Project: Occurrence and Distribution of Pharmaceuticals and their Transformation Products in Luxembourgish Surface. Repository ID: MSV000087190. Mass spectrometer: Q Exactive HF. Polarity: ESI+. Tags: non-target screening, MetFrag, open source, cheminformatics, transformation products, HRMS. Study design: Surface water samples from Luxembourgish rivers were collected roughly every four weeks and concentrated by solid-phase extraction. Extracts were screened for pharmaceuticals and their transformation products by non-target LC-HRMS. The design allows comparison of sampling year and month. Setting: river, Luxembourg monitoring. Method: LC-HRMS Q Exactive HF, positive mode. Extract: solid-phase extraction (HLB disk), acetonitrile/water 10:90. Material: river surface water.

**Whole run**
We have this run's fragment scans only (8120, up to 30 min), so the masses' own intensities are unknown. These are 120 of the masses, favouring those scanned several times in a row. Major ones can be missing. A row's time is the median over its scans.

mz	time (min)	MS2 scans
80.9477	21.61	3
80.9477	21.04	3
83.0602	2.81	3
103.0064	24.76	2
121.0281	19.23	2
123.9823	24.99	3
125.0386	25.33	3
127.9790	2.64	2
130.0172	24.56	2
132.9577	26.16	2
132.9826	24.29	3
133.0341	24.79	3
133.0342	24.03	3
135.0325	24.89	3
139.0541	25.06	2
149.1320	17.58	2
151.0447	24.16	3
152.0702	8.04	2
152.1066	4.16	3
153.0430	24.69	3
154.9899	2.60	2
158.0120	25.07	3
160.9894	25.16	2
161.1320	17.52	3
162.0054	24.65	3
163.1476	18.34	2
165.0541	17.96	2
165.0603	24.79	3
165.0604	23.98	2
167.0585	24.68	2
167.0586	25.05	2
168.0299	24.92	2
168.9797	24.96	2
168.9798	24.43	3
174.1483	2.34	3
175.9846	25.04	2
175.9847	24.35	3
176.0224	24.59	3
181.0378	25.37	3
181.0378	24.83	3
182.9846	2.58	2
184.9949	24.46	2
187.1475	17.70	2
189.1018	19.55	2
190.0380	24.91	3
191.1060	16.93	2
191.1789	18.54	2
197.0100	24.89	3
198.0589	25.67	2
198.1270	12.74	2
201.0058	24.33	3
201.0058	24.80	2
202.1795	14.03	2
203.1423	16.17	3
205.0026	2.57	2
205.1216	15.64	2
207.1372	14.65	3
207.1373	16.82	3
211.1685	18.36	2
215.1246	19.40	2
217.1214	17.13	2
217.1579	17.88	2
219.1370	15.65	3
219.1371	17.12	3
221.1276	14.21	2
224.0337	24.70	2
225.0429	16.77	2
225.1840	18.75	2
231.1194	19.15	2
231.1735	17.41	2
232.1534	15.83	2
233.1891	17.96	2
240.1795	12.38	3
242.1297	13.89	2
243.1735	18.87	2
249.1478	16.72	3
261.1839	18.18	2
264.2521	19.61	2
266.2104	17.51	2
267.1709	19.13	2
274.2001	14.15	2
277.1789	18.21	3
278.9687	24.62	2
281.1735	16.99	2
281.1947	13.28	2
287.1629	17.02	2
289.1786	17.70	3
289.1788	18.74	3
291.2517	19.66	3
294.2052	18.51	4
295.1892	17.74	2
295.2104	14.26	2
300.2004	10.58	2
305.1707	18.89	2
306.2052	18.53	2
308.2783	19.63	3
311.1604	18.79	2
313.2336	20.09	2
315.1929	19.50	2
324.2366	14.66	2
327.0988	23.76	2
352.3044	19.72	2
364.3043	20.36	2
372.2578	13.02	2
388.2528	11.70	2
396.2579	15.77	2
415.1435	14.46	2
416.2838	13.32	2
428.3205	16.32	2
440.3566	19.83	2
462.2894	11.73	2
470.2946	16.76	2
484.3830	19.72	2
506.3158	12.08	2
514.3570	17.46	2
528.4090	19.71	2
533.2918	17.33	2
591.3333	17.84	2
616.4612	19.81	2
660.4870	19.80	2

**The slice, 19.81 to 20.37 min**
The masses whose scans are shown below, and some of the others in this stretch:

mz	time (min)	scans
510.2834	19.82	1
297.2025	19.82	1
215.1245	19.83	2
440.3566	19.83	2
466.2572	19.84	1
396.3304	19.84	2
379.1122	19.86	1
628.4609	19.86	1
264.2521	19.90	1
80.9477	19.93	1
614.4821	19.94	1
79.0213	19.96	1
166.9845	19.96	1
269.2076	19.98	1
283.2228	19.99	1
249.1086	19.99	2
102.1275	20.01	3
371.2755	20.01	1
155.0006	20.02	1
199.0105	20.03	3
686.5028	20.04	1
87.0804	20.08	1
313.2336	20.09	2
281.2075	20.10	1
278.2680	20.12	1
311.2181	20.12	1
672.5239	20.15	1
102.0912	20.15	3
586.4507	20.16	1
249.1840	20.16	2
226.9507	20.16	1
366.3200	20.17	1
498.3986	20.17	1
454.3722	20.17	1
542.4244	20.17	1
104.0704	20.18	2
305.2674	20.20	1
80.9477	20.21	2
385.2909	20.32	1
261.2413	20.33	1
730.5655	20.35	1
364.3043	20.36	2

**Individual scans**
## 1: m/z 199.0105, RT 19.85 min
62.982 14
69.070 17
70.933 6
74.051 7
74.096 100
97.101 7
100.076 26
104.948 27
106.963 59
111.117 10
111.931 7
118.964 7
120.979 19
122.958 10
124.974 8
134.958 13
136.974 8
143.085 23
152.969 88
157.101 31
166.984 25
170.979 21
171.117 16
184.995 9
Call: Reads as nickel adduct ion (NiC4H13O5+).

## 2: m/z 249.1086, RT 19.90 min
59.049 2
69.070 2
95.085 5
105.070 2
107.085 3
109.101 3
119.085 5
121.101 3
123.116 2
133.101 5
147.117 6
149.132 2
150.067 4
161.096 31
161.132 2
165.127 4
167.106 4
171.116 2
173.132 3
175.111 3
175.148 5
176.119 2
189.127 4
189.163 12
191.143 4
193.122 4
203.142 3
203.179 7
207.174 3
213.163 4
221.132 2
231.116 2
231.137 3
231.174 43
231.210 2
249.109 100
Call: By mass alone: 147.117 C11H15+, 133.101 C10H13+, 121.101 C9H13+, 119.085 C9H11+, 109.101 C8H13+, 107.085 C8H11+, 95.085 C7H11+, 69.070 C5H9+, 59.049 C3H7O+.

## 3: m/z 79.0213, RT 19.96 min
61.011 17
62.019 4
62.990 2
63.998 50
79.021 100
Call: Best structure, with high confidence: Dimethyl sulfoxide, C[S+](C)[O-] (C2H6OS, [M+H]+).
Ranked candidates for C2H6OS [M+H]+:
Dimethyl sulfoxide, C[S+](C)[O-] (90%)
something else (10%)
Peak assignments:
61.011 C2H5S+ (loss of H2O)
62.990 CH3OS+ (loss of CH4)
79.021 C2H7OS+ (precursor)

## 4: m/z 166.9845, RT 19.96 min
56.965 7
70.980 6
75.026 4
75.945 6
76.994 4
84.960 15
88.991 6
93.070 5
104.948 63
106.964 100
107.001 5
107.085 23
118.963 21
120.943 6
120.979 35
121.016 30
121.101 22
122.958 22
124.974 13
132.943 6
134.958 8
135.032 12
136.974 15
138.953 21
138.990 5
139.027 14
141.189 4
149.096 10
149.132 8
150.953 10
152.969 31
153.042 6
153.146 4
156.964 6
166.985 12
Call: Reads as inorganic or metal-containing ion.

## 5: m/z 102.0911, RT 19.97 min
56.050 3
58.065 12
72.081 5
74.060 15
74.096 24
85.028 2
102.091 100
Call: The ion is C5H12NO+.
Peak assignments:
56.050 C3H6N+ (loss of C2H6O)
58.065 C3H8N+ (loss of C2H4O)
72.081 C4H10N+ (loss of CH2O)
74.060 C3H8NO+ (loss of C2H4)
74.096 C4H12N+ (loss of CO)
102.091 C5H12NO+ (precursor)

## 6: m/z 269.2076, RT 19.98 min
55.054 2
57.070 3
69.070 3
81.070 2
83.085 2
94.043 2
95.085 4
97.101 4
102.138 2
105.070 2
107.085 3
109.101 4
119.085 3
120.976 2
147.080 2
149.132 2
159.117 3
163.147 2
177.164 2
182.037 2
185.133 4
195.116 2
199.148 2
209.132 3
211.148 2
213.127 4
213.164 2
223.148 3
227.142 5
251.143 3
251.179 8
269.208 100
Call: Tentative composition C14H30NaO3+. This ion alone may not settle the call.

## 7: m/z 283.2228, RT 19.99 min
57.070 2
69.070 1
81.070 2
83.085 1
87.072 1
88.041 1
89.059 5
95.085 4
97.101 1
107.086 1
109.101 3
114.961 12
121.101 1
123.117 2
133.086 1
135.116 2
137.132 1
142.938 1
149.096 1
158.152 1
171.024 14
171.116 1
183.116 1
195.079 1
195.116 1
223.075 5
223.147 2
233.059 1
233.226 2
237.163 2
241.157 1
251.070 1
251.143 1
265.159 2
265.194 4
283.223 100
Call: By mass alone: 89.059 C4H9O2+, 83.085 C6H11+, 81.070 C6H9+, 69.070 C5H9+, 57.070 C4H9+.

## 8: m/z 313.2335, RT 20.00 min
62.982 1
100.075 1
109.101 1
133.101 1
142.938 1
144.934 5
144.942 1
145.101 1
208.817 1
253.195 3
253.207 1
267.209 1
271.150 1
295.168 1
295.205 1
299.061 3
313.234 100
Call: Tentative composition C16H34NaO4+. This ion alone may not settle the call.

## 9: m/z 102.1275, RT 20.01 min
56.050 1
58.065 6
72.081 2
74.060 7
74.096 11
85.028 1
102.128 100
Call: [M+H]+ of C6H15N; best candidate, uncertain: Triethylamine, CCN(CC)CC. Class: Organonitrogen compounds.
Ranked candidates for C6H15N [M+H]+:
Triethylamine, CCN(CC)CC (54%)
something else (46%)
Peak assignments:
58.065 C3H8N+ (loss of C3H8)
72.081 C4H10N+ (loss of C2H6)
74.096 C4H12N+ (loss of C2H4)
102.128 C6H16N+ (precursor)

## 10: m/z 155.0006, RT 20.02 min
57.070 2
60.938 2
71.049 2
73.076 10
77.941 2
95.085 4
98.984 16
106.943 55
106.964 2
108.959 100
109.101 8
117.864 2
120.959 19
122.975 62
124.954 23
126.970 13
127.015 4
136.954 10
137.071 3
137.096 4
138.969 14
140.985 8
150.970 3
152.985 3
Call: Precursor loses C2H4 to 126.970, CH4O to 122.975, C2H6O to 108.959.

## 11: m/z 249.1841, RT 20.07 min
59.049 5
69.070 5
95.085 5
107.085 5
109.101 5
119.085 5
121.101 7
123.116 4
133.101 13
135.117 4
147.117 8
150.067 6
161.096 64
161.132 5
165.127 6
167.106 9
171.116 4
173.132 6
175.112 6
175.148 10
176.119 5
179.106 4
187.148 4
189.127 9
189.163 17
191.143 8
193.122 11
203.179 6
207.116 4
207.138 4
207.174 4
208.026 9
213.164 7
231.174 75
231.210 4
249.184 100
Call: The ion is C16H25O2+.
Peak assignments:
59.049 C3H7O+
69.070 C5H9+
95.085 C7H11+
107.085 C8H11+
109.101 C8H13+
119.085 C9H11+
121.101 C9H13+
123.116 C9H15+
133.101 C10H13+
135.117 C10H15+
147.117 C11H15+
161.096 C11H13O+ (loss of C5H12O)
161.132 C12H17+ (loss of C4H8O2)
165.127 C11H17O+ (loss of C5H8O)
167.106 C10H15O2+ (loss of C6H10)
171.116 C13H15+
173.132 C13H17+ (loss of C3H8O2)
175.112 C12H15O+ (loss of C4H10O)
175.148 C13H19+ (loss of C3H6O2)
179.106 C11H15O2+ (loss of C5H10)
187.148 C14H19+ (loss of C2H6O2)
189.127 C13H17O+ (loss of C3H8O)
189.163 C14H21+ (loss of C2H4O2)
191.143 C13H19O+ (loss of C3H6O)
193.122 C12H17O2+ (loss of C4H8)
203.179 C15H23+ (loss of CH2O2)
207.138 C13H19O2+ (loss of C3H6)
207.174 C14H23O+ (loss of C2H2O)
213.164 C16H21+ (loss of 2 H2O)
231.174 C16H23O+ (loss of H2O)
249.184 C16H25O2+ (precursor)

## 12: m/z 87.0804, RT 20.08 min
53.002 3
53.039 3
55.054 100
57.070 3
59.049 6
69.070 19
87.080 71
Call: Ion C5H11O+, likely [M+H]+ of C5H10O; structure open. Class: Organooxygen compounds.
Ranked candidates for C5H10O [M+H]+:
Pentanal, CCCCC=O (6%)
2-Pentanone, CCCC(C)=O (5%)
Isovaleraldehyde, CC(C)CC=O (5%)
something else (84%)
Peak assignments:
55.054 C4H7+ (loss of CH4O)
59.049 C3H7O+ (loss of C2H4)
69.070 C5H9+ (loss of H2O)
87.080 C5H11O+ (precursor)

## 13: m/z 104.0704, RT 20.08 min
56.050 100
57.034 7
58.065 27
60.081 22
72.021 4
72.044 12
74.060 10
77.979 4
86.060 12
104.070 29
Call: The ion is C4H10NO2+.
Peak assignments:
56.050 C3H6N+ (loss of CH4O2)
57.034 C3H5O+ (loss of CH5NO)
58.065 C3H8N+ (loss of CH2O2)
60.081 C3H10N+ (loss of CO2)
72.044 C3H6NO+ (loss of CH4O)
74.060 C3H8NO+ (loss of CH2O)
86.060 C4H8NO+ (loss of H2O)
104.070 C4H10NO2+ (precursor)

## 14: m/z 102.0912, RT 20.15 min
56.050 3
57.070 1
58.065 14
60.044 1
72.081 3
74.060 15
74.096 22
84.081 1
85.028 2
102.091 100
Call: The ion is C5H12NO+.
Peak assignments:
56.050 C3H6N+ (loss of C2H6O)
57.070 C4H9+ (loss of CH3NO)
58.065 C3H8N+ (loss of C2H4O)
60.044 C2H6NO+ (loss of C3H6)
72.081 C4H10N+ (loss of CH2O)
74.060 C3H8NO+ (loss of C2H4)
74.096 C4H12N+ (loss of CO)
84.081 C5H10N+ (loss of H2O)
102.091 C5H12NO+ (precursor)

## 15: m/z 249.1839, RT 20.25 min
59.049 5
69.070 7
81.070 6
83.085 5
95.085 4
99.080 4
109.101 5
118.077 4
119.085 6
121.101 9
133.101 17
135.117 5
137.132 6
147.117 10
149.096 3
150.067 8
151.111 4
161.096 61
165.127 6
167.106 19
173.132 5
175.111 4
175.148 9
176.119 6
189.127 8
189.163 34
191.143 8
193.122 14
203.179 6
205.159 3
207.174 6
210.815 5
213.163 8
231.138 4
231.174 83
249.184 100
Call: The ion is C16H25O2+.
Peak assignments:
59.049 C3H7O+
69.070 C5H9+
81.070 C6H9+
83.085 C6H11+
95.085 C7H11+
99.080 C6H11O+
109.101 C8H13+
119.085 C9H11+
121.101 C9H13+
133.101 C10H13+
135.117 C10H15+
137.132 C10H17+
147.117 C11H15+
149.096 C10H13O+
151.111 C10H15O+ (loss of C6H10O)
161.096 C11H13O+ (loss of C5H12O)
165.127 C11H17O+ (loss of C5H8O)
167.106 C10H15O2+ (loss of C6H10)
173.132 C13H17+ (loss of C3H8O2)
175.111 C12H15O+ (loss of C4H10O)
175.148 C13H19+ (loss of C3H6O2)
189.127 C13H17O+ (loss of C3H8O)
189.163 C14H21+ (loss of C2H4O2)
191.143 C13H19O+ (loss of C3H6O)
193.122 C12H17O2+ (loss of C4H8)
203.179 C15H23+ (loss of CH2O2)
205.159 C14H21O+ (loss of C2H4O)
207.174 C14H23O+ (loss of C2H2O)
213.163 C16H21+ (loss of 2 H2O)
231.174 C16H23O+ (loss of H2O)
249.184 C16H25O2+ (precursor)

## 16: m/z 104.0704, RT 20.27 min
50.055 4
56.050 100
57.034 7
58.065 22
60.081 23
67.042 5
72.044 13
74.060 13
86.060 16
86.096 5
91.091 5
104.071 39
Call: The ion is C4H10NO2+.
Peak assignments:
56.050 C3H6N+ (loss of CH4O2)
57.034 C3H5O+ (loss of CH5NO)
58.065 C3H8N+ (loss of CH2O2)
60.081 C3H10N+ (loss of CO2)
72.044 C3H6NO+ (loss of CH4O)
74.060 C3H8NO+ (loss of CH2O)
86.060 C4H8NO+ (loss of H2O)
104.071 C4H10NO2+ (precursor)

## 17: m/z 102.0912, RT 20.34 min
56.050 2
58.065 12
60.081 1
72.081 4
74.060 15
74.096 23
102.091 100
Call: The ion is C5H12NO+.
Peak assignments:
56.050 C3H6N+ (loss of C2H6O)
58.065 C3H8N+ (loss of C2H4O)
60.081 C3H10N+ (loss of C2H2O)
72.081 C4H10N+ (loss of CH2O)
74.060 C3H8NO+ (loss of C2H4)
74.096 C4H12N+ (loss of CO)
102.091 C5H12NO+ (precursor)

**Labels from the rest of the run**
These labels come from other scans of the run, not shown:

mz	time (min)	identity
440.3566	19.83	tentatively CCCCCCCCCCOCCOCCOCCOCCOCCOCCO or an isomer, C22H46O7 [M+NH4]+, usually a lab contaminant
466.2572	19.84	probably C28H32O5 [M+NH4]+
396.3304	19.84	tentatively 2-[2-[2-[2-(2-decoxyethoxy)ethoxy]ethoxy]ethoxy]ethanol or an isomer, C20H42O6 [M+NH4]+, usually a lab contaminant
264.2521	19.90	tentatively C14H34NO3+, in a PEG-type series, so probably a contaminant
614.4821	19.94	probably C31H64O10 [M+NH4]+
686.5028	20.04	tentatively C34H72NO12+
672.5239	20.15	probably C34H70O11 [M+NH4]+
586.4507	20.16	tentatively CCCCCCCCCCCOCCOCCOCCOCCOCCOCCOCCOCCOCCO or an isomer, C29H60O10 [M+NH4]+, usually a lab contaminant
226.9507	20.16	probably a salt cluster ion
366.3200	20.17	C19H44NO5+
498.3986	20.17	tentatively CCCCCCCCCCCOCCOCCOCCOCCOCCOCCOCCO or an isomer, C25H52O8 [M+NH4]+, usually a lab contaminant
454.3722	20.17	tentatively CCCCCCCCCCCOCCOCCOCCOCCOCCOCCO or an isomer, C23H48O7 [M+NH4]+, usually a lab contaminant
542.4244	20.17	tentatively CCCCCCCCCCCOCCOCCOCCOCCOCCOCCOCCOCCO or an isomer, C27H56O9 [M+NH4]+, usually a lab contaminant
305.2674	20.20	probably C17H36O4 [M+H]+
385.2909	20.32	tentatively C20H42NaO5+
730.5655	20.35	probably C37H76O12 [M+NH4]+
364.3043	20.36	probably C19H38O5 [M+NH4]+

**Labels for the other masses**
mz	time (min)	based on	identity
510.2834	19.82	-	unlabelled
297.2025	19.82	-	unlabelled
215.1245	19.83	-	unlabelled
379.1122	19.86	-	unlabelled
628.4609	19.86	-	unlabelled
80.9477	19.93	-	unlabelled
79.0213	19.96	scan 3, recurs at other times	Dimethyl sulfoxide, C2H6OS [M+H]+, usually a lab contaminant (perhaps background, or a peak's tail)
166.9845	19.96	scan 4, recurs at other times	probably an inorganic or metal-containing ion (perhaps background, or a peak's tail)
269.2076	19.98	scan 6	tentatively C14H30NaO3+
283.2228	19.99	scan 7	unlabelled
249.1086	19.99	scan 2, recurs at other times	unlabelled (perhaps background, or a peak's tail)
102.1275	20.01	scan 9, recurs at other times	tentatively Triethylamine, C6H15N [M+H]+, usually a lab contaminant (perhaps background, or a peak's tail)
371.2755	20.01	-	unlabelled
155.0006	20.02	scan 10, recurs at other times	unlabelled (perhaps background, or a peak's tail)
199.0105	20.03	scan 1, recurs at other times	probably a nickel adduct ion (perhaps background, or a peak's tail)
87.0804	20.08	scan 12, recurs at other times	probably C5H10O [M+H]+ (perhaps background, or a peak's tail)
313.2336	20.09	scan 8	tentatively C16H34NaO4+
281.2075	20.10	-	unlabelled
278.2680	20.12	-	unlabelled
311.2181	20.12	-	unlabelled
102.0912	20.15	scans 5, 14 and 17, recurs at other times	C5H12NO+ (perhaps background, or a peak's tail)
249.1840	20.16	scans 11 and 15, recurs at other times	C16H25O2+ (perhaps background, or a peak's tail)
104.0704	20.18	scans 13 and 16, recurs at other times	C4H10NO2+ (perhaps background, or a peak's tail)
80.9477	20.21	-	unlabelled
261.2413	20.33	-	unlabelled